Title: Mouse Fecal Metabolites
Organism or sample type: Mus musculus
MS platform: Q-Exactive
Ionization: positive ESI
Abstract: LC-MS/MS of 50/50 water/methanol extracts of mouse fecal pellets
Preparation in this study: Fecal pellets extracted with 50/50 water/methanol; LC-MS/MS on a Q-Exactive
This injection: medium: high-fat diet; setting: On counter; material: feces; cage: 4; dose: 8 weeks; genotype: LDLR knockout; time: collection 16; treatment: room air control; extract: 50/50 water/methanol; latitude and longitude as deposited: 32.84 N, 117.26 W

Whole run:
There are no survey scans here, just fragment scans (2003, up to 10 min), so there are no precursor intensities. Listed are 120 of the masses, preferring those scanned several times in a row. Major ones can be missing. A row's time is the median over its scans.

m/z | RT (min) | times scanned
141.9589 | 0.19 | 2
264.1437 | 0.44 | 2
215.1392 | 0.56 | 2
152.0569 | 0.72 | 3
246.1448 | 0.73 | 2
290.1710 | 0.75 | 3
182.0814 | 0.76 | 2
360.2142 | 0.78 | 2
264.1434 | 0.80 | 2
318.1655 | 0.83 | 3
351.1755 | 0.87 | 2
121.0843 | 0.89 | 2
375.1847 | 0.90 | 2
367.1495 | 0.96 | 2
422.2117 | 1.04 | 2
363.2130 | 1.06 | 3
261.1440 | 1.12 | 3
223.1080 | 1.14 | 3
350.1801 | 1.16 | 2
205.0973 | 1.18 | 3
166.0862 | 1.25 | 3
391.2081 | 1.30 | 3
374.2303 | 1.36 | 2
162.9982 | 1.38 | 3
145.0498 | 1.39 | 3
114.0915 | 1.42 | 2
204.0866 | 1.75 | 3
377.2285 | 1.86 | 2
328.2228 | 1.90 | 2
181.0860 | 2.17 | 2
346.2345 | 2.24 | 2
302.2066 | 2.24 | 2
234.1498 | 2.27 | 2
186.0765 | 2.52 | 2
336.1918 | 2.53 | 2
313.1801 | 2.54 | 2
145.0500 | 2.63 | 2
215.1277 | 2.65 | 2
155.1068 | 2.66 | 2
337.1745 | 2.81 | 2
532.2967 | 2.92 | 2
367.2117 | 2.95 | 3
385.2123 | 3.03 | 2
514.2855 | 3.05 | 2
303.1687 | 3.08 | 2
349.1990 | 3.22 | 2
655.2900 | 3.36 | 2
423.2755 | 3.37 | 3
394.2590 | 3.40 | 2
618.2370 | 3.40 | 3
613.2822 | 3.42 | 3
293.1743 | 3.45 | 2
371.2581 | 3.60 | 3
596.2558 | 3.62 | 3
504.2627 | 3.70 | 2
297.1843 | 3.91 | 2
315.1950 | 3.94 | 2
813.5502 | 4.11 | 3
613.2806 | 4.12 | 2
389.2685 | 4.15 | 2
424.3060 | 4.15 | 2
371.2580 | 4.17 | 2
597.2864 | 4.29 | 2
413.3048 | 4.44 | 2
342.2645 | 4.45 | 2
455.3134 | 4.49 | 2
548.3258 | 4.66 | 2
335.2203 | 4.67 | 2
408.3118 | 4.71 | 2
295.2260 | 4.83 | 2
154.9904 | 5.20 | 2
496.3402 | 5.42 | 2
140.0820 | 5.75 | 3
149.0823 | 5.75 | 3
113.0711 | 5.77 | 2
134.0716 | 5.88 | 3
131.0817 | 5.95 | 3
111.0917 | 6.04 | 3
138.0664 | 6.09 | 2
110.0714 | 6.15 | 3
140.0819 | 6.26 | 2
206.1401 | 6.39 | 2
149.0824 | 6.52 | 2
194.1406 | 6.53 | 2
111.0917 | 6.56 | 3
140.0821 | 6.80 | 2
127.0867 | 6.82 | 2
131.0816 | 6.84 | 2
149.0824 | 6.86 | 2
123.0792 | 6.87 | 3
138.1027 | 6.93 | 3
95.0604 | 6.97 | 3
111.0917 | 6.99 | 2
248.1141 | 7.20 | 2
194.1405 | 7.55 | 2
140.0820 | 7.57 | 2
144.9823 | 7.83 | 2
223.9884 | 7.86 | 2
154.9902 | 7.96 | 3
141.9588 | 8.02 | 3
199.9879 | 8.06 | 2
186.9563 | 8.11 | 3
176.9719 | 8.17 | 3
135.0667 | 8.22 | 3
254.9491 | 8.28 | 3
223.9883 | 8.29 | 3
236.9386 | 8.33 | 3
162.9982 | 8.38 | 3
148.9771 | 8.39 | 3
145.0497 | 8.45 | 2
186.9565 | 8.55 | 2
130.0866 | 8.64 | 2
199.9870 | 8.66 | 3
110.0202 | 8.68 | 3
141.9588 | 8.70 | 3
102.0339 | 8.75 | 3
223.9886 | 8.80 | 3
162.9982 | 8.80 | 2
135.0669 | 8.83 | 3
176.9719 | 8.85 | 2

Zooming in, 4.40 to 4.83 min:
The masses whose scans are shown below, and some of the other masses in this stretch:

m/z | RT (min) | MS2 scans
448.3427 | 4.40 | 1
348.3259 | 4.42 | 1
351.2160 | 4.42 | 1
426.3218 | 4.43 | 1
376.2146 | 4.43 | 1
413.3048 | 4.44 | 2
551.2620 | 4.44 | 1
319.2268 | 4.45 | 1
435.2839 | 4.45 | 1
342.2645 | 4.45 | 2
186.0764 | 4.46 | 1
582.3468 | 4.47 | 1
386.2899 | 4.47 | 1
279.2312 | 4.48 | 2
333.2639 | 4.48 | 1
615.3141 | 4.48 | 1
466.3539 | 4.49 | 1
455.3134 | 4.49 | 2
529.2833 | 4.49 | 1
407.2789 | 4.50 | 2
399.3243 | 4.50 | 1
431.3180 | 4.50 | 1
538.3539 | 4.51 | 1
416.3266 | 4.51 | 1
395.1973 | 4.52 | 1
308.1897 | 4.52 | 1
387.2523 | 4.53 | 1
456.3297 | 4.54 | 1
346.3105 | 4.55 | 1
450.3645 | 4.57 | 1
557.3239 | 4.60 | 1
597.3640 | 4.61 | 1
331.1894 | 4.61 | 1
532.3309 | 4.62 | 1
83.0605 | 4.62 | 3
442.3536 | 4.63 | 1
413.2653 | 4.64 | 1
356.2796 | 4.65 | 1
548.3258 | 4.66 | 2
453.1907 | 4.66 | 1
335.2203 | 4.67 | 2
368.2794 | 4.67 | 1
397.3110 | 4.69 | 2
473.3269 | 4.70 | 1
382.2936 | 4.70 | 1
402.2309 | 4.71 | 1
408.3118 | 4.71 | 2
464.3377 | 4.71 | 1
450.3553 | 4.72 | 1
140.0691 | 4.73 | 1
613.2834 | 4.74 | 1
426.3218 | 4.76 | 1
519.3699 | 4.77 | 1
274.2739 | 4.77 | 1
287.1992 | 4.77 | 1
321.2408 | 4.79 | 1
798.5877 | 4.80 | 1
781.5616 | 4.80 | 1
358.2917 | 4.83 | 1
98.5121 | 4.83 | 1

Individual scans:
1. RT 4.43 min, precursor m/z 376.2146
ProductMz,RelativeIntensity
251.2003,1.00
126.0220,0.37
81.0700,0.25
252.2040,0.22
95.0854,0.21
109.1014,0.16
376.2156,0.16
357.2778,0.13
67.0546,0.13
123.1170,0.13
A weak lead: FA 16:2;O amide of taurine, C18H33NO5S, [M+H]+. Confidence 0.62.
Fragment ions: 67.0546 C5H7+; 81.0700 C6H9+; 95.0854 C7H11+; 109.1014 C8H13+; 123.1170 C9H15+; 126.0220 C2H8NO3S+; 251.2003 C16H27O2+; 376.2156 C18H34NO5S+ precursor

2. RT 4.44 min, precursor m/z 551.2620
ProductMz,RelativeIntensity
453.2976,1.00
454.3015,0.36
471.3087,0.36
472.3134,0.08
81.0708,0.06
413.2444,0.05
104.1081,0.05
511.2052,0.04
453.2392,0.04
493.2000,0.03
Tentative composition C27H44NaO8S+. Confidence 0.76.
Fragment ions: 81.0708 C6H9+; 453.2976 C27H42NaO4+ (loss of H2O4S); 471.3087 C27H44NaO5+ (loss of SO3)

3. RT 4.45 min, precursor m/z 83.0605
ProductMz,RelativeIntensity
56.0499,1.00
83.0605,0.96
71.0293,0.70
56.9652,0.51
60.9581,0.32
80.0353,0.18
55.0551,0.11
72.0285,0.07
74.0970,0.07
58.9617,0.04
Ion formula C4H7N2+; adduct and structure open. This scan alone may not settle the call.

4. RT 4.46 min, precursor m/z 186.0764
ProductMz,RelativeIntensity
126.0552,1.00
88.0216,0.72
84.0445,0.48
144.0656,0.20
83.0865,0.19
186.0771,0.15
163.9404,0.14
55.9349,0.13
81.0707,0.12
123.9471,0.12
Tentative composition C8H12NO4+. Confidence 0.78.
Fragment ions: 81.0707 C6H9+; 83.0865 C6H11+; 84.0445 C4H6NO+; 126.0552 C6H8NO2+ (loss of C2H4O2); 144.0656 C6H10NO3+ (loss of C2H2O); 186.0771 C8H12NO4+ precursor

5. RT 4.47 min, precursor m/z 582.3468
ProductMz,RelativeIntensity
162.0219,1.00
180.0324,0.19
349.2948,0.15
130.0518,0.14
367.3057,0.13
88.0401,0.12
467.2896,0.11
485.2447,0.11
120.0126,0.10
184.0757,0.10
By mass alone: 88.0401 C3H6NO2+.

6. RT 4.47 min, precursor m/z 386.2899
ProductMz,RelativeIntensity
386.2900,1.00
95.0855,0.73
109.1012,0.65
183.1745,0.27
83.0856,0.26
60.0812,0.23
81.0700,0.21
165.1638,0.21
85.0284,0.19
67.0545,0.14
C21H40NO5+; most likely C21H39NO5 as [M+H]+. No structure assigned. Confidence 0.84.
Fragment ions: 60.0812 C3H10N+; 67.0545 C5H7+; 81.0700 C6H9+; 83.0856 C6H11+; 85.0284 C4H5O2+; 95.0855 C7H11+; 109.1012 C8H13+; 165.1638 C12H21+; 183.1745 C12H23O+; 386.2900 C21H40NO5+ precursor

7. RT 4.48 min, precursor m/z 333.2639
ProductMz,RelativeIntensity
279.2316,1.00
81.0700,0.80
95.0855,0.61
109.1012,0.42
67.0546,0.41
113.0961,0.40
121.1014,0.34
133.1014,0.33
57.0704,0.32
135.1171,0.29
C18H37O5+; most likely C18H36O5 as [M+H]+. No structure assigned. Confidence 0.96. Class: Fatty Acyls.
Fragment ions: 57.0704 C4H9+; 67.0546 C5H7+; 81.0700 C6H9+; 95.0855 C7H11+; 109.1012 C8H13+; 113.0961 C7H13O+; 121.1014 C9H13+; 133.1014 C10H13+; 135.1171 C10H15+; 279.2316 C18H31O2+ (loss of 3 H2O)
Candidates for C18H36O5 [M+H]+, with the chance of each: 9,11,12-trihydroxyoctadecanoic acid, CCCCCCC(O)C(O)CC(O)CCCCCCCC(=O)O, p=0.09; 10,11,12-trihydroxyoctadecanoic acid, CCCCCCC(O)C(O)C(O)CCCCCCCCC(=O)O, p=0.06; 9,10,12-trihydroxyoctadecanoic acid, CCCCCCC(O)CC(O)C(O)CCCCCCCC(=O)O, p=0.05; not listed, p=0.80

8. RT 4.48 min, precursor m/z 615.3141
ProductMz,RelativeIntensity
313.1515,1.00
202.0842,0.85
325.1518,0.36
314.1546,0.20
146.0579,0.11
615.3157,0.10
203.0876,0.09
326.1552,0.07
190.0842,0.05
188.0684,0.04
Likely Urobilinogen, CCC1=C(C)C(Cc2[nH]c(Cc3[nH]c(CC4NC(=O)C(C)=C4CC)c(C)c3CCC(=O)O)c(CCC(=O)O)c2C)NC1=O (C33H44N4O6, [M+Na]+). Confidence 0.73. Class: Tetrapyrroles and derivatives.
Fragment ions: 146.0579 C7H9NNaO+; 190.0842 C9H13NNaO2+; 202.0842 C10H13NNaO2+; 615.3157 C33H44N4NaO6+ precursor
Candidates for C33H44N4O6 [M+Na]+, with the chance of each: Urobilinogen, CCC1=C(C)C(Cc2[nH]c(Cc3[nH]c(CC4NC(=O)C(C)=C4CC)c(C)c3CCC(=O)O)c(CCC(=O)O)c2C)NC1=O, p=0.73; CCC1=C(C)C(Cc2[nH]c(Cc3[nH]c(CC4NC(=O)C(CC)=C4C)c(C)c3CCC(=O)O)c(CCC(=O)O)c2C)NC1=O, p=0.08; not listed, p=0.19

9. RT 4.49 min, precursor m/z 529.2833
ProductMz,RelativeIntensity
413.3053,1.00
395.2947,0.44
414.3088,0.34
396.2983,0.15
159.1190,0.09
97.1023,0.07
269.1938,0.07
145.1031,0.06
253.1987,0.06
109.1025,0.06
Ion formula C27H45O8S+; adduct and structure open. Another ion of the same compound would help confirm this.

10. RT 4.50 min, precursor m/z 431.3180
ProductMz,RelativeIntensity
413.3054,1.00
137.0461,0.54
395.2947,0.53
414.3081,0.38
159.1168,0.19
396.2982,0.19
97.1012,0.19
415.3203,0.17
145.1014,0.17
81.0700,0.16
[M+H-2H2O]+ of C27H46O6; probably CC(CCCC(CO)C(=O)O)C1CCC2C3C(O)CC4CC(O)CCC4(C)C3CC(O)C12C or a near isomer. Confidence 0.76. Class: Steroids and steroid derivatives. This scan alone may not settle the call.
Fragment ions: 81.0700 C6H9+; 97.1012 C7H13+; 145.1014 C11H13+; 159.1168 C12H15+; 395.2947 C27H39O2+ (loss of 2 H2O); 413.3054 C27H41O3+ (loss of H2O)
Candidates for C27H46O6 [M+H-2H2O]+, with the chance of each: CC(CCCC(CO)C(=O)O)C1CCC2C3C(O)CC4CC(O)CCC4(C)C3CC(O)C12C, p=0.17; CC(CCC(O)C(C)C(=O)O)C1CCC2C3C(O)CC4CC(O)CCC4(C)C3CC(O)C12C, p=0.04; not listed, p=0.79

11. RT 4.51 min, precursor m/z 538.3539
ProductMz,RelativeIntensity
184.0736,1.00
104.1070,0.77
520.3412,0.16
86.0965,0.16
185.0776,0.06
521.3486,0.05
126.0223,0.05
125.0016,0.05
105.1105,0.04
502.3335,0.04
C26H53NO8P+; most likely C26H52NO8P as [M+H]+. No structure assigned. Confidence 0.87. Class: Glycerophospholipids. This scan alone may not settle the call.
Fragment ions: 86.0965 C5H12N+; 104.1070 C5H14NO+; 184.0736 C5H15NO4P+; 520.3412 C26H51NO7P+ (loss of H2O)

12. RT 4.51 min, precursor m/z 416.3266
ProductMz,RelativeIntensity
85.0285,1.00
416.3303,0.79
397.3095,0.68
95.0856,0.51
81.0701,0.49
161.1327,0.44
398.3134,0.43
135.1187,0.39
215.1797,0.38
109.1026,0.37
C27H43O3+; most likely C27H46O5 as [M+H-2H2O]+. No structure assigned. Confidence 0.79. Class: Steroids and steroid derivatives. The selected precursor is its M+1 isotope peak.

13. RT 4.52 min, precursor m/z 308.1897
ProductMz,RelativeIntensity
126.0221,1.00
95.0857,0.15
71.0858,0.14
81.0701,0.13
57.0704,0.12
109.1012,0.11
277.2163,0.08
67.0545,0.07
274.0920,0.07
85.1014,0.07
C14H30NO4S+; most likely C14H29NO4S as [M+H]+. No structure assigned. Confidence 0.97. Class: Fatty Acyls.
Fragment ions: 57.0704 C4H9+; 67.0545 C5H7+; 71.0858 C5H11+; 81.0701 C6H9+; 85.1014 C6H13+; 95.0857 C7H11+; 109.1012 C8H13+; 126.0221 C2H8NO3S+
Candidates for C14H29NO4S [M+H]+, with the chance of each: Tau-C12:0, CCCCCCCCCCCC(=O)NCCS(=O)(=O)O, p=0.20; not listed, p=0.80

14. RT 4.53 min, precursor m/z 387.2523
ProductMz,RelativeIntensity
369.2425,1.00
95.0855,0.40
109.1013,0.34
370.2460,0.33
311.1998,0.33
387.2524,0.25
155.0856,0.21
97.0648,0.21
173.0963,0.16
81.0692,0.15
C24H35O4+; most likely C24H34O4 as [M+H]+. No structure assigned. Confidence 0.78.
Fragment ions: 81.0692 C6H9+; 95.0855 C7H11+; 97.0648 C6H9O+; 109.1013 C8H13+; 155.0856 C12H11+; 173.0963 C12H13O+; 311.1998 C21H27O2+ (loss of C3H8O2); 369.2425 C24H33O3+ (loss of H2O); 387.2524 C24H35O4+ precursor
Candidates for C24H34O4 [M+H]+, with the chance of each: 12alpha-hydroxy-3-oxochola-4,6-dien-24-oate, CC(CCC(=O)O)C1CCC2C3C=CC4=CC(=O)CCC4(C)C3CC(O)C12C, p=0.31; CC(CCC(=O)O)C1CCC2C3C(=O)C=C4C=C(O)CCC4(C)C3CCC12C, p=0.04; not listed, p=0.65

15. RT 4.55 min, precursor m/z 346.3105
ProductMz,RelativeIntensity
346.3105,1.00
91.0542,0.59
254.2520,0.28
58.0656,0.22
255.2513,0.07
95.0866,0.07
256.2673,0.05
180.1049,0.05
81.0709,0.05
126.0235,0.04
Tentatively CC(=O)CCCCCCCCCCCC[N+](C)(C)Cc1ccccc1 or a related isomer (C23H40NO, [M]+). Confidence 0.68. Class: Benzene and substituted derivatives.
Fragment ions: 58.0656 C3H8N+; 81.0709 C6H9+; 91.0542 C7H7+; 95.0866 C7H11+; 346.3105 C23H40NO+ precursor

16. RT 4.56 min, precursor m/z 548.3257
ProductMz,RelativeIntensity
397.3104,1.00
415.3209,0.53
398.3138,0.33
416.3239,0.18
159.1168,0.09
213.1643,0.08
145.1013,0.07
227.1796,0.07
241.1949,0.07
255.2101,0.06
C27H50NO8S+; most likely C27H46O8S as [M+NH4]+. No structure assigned.

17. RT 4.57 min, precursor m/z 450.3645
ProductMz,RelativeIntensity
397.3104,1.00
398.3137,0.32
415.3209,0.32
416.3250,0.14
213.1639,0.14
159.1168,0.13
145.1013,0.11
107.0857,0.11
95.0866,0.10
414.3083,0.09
By mass alone: 159.1168 C12H15+, 145.1013 C11H13+, 107.0857 C8H11+, 95.0866 C7H11+.

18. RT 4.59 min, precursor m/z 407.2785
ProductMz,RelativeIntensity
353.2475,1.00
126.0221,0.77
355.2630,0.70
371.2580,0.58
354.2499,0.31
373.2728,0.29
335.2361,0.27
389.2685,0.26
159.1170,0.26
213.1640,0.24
Tentatively 3-alpha-7-beta-12-keto, CC(CCC(=O)O)C1CCC2C3C(O)CC4CC(O)CCC4(C)C3CC(=O)C12C or a related isomer (C24H38O5, [M+H]+). Confidence 0.65. Class: Steroids and steroid derivatives.
Fragment ions: 159.1170 C12H15+; 213.1640 C16H21+; 335.2361 C24H31O+; 353.2475 C24H33O2+ (loss of 3 H2O); 371.2580 C24H35O3+ (loss of 2 H2O); 389.2685 C24H37O4+ (loss of H2O)
Candidates for C24H38O5 [M+H]+, with the chance of each: 3-alpha-7-beta-12-keto, CC(CCC(=O)O)C1CCC2C3C(O)CC4CC(O)CCC4(C)C3CC(=O)C12C, p=0.20; CC(CCC(=O)O)C1CCC2C3C(=O)CC4CC(O)CCC4(C)C3C(O)CC12C, p=0.06; 3alpha,12beta-Dihydroxy-11-oxo-5beta-cholan-24-oic Acid, CC(CCC(=O)O)C1CCC2C3CCC4CC(O)CCC4(C)C3C(=O)C(O)C12C, p=0.04; not listed, p=0.70

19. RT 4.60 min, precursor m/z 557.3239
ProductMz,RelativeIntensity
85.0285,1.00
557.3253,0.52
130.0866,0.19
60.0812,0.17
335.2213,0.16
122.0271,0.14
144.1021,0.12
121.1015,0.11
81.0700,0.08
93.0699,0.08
By mass alone: 121.1015 C9H13+, 93.0699 C7H9+, 85.0285 C4H5O2+, 81.0700 C6H9+, 60.0812 C3H10N+.

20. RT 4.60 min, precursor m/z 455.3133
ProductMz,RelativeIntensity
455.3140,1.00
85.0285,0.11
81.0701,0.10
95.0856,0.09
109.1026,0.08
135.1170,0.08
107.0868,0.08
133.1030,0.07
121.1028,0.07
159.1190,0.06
Tentative composition C27H44NaO4+.

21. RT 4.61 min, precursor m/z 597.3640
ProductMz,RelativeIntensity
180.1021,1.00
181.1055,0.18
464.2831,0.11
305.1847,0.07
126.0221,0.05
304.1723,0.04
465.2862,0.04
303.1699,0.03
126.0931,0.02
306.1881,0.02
Tentatively Stercobilinogen, CCC1C(=O)NC(Cc2[nH]c(Cc3[nH]c(CC4NC(=O)C(C)C4CC)c(C)c3CCC(=O)O)c(CCC(=O)O)c2C)C1C (C33H48N4O6, [M+H]+). Confidence 0.69.
Fragment ions: 180.1021 C10H14NO2+; 305.1847 C17H25N2O3+
Candidates for C33H48N4O6 [M+H]+, with the chance of each: Stercobilinogen, CCC1C(=O)NC(Cc2[nH]c(Cc3[nH]c(CC4NC(=O)C(C)C4CC)c(C)c3CCC(=O)O)c(CCC(=O)O)c2C)C1C, p=0.69; not listed, p=0.31

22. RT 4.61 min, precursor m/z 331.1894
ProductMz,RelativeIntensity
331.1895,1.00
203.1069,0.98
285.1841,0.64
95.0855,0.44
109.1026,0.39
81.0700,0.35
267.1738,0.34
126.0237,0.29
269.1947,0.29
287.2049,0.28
C20H27O4+; most likely C20H26O4 as [M+H]+. No structure assigned. Confidence 0.77.
Fragment ions: 81.0700 C6H9+; 95.0855 C7H11+; 203.1069 C13H15O2+; 267.1738 C19H23O+ (loss of CH2O2 + H2O); 285.1841 C19H25O2+ (loss of CH2O2); 331.1895 C20H27O4+ precursor

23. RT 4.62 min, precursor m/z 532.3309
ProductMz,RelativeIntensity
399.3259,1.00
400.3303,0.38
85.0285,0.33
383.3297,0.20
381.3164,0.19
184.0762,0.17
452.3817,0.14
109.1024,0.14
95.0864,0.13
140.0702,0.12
By mass alone: 109.1024 C8H13+, 95.0864 C7H11+, 85.0285 C4H5O2+.

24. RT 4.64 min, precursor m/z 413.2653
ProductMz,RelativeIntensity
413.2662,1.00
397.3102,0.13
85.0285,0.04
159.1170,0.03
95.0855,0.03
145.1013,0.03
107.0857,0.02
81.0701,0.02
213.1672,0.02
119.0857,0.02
Ion formula C24H38NaO4+; adduct and structure open. Confidence 0.97. Class: Steroids and steroid derivatives.
Fragment ions: 81.0701 C6H9+; 85.0285 C4H5O2+; 95.0855 C7H11+; 107.0857 C8H11+; 119.0857 C9H11+; 145.1013 C11H13+; 159.1170 C12H15+; 413.2662 C24H38NaO4+ precursor

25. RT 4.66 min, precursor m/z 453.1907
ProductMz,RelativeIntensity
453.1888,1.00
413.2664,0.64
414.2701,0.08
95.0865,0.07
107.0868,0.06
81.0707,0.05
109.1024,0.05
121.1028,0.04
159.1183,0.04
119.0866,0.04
Tentative composition C24H30NaO7+. Another ion of the same compound would help confirm this.

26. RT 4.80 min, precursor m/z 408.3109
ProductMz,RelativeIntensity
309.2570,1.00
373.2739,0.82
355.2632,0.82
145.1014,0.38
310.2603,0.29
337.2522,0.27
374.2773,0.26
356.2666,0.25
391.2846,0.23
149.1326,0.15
Level 3: C24H38O4 | [M+NH4]+ | 12-Ketolithocholic acid or isomer | CC(CCC(=O)O)C1CCC2C3CCC4CC(O)CCC4(C)C3CC(=O)C12C.
Fragment ions: 145.1014 C11H13+; 149.1326 C11H17+; 309.2570 C23H33+; 337.2522 C24H33O+; 355.2632 C24H35O2+ (loss of 2 H2O + NH3); 373.2739 C24H37O3+ (loss of H2O + NH3); 391.2846 C24H39O4+ (loss of NH3)

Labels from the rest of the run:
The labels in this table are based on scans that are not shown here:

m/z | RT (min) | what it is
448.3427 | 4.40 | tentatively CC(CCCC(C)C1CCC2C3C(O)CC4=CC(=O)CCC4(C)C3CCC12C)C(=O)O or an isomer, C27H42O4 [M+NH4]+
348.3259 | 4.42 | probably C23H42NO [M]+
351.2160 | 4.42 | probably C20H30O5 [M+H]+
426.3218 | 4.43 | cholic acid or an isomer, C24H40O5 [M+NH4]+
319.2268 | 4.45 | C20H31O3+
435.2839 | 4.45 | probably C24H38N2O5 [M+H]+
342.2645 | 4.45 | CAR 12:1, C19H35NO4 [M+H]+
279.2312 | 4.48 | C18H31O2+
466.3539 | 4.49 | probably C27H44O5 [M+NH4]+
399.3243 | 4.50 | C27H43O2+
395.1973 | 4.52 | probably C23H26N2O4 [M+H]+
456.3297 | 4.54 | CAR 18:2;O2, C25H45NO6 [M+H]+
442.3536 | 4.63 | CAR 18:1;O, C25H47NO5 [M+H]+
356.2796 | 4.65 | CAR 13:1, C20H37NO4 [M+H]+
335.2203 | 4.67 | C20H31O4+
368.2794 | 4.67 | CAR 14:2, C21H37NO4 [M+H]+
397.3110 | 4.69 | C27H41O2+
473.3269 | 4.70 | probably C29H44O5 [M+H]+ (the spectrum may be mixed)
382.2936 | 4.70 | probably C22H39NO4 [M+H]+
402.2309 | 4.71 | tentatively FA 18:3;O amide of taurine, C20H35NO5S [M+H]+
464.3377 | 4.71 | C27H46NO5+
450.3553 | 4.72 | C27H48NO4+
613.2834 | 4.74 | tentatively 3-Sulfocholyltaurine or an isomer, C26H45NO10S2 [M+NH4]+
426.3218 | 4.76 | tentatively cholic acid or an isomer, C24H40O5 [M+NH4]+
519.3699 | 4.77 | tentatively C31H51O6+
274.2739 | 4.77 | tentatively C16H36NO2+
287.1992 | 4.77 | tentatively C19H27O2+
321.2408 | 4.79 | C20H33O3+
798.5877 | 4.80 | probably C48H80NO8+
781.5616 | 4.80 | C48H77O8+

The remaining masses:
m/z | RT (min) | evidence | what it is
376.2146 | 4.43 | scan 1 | tentatively FA 16:2;O amide of taurine, C18H33NO5S [M+H]+
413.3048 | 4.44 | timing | probably [M+H-H2O]+ of the molecule that gives 448.3427 (C27H42O4)
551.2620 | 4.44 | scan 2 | tentatively C27H44NaO8S+
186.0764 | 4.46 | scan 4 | tentatively C8H12NO4+
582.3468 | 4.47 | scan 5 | not assigned
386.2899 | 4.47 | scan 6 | probably C21H39NO5 [M+H]+
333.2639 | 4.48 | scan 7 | probably C18H36O5 [M+H]+
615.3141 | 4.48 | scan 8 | likely Urobilinogen, C33H44N4O6 [M+Na]+
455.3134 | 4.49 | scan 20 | tentatively C27H44NaO4+
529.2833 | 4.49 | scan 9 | probably C27H45O8S+
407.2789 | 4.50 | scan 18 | tentatively 3-alpha-7-beta-12-keto or an isomer, C24H38O5 [M+H]+
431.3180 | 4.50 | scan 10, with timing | likely CC(CCCC(CO)C(=O)O)C1CCC2C3C(O)CC4CC(O)CCC4(C)C3CC(O)C12C or an isomer, C27H46O6 [M+H-2H2O]+, though it may just be [M+H-H2O]+ of the molecule that gives 466.3539 (C27H44O5)
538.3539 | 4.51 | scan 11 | probably C26H52NO8P [M+H]+
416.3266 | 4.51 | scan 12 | perhaps an isotope peak of C27H43O3+
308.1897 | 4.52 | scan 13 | probably C14H29NO4S [M+H]+
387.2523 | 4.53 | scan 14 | probably C24H34O4 [M+H]+
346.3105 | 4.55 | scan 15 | tentatively CC(=O)CCCCCCCCCCCC[N+](C)(C)Cc1ccccc1 or an isomer, C23H40NO [M]+, usually a lab contaminant
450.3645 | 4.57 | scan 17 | not assigned
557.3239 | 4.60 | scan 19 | not assigned
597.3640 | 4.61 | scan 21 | tentatively Stercobilinogen, C33H48N4O6 [M+H]+
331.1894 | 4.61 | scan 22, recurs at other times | probably C20H26O4 [M+H]+ (perhaps background, or a peak's tail)
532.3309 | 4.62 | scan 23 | not assigned
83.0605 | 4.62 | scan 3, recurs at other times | probably C4H7N2+ (perhaps background, or a peak's tail)
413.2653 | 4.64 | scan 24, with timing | probably [M+Na]+ of the molecule that gives 408.3118 (tentatively 12-Ketolithocholic acid or an isomer)
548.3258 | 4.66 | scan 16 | probably C27H46O8S [M+NH4]+
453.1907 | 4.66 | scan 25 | tentatively C24H30NaO7+
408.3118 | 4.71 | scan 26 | tentatively 12-Ketolithocholic acid or an isomer, C24H38O4 [M+NH4]+
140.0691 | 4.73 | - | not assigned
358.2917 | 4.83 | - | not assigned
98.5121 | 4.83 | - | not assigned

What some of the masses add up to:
- At 4.40 min, 2 masses probably come from one molecule, tentatively CC(CCCC(C)C1CCC2C3C(O)CC4=CC(=O)CCC4(C)C3CCC12C)C(=O)O or an isomer (C27H42O4): 448.3427 [M+NH4]+ and 413.3048 [M+H-H2O]+.
- At 4.71 min, 2 masses probably come from one molecule, tentatively 12-Ketolithocholic acid or an isomer (C24H38O4): 408.3118 [M+NH4]+ and 413.2653 [M+Na]+.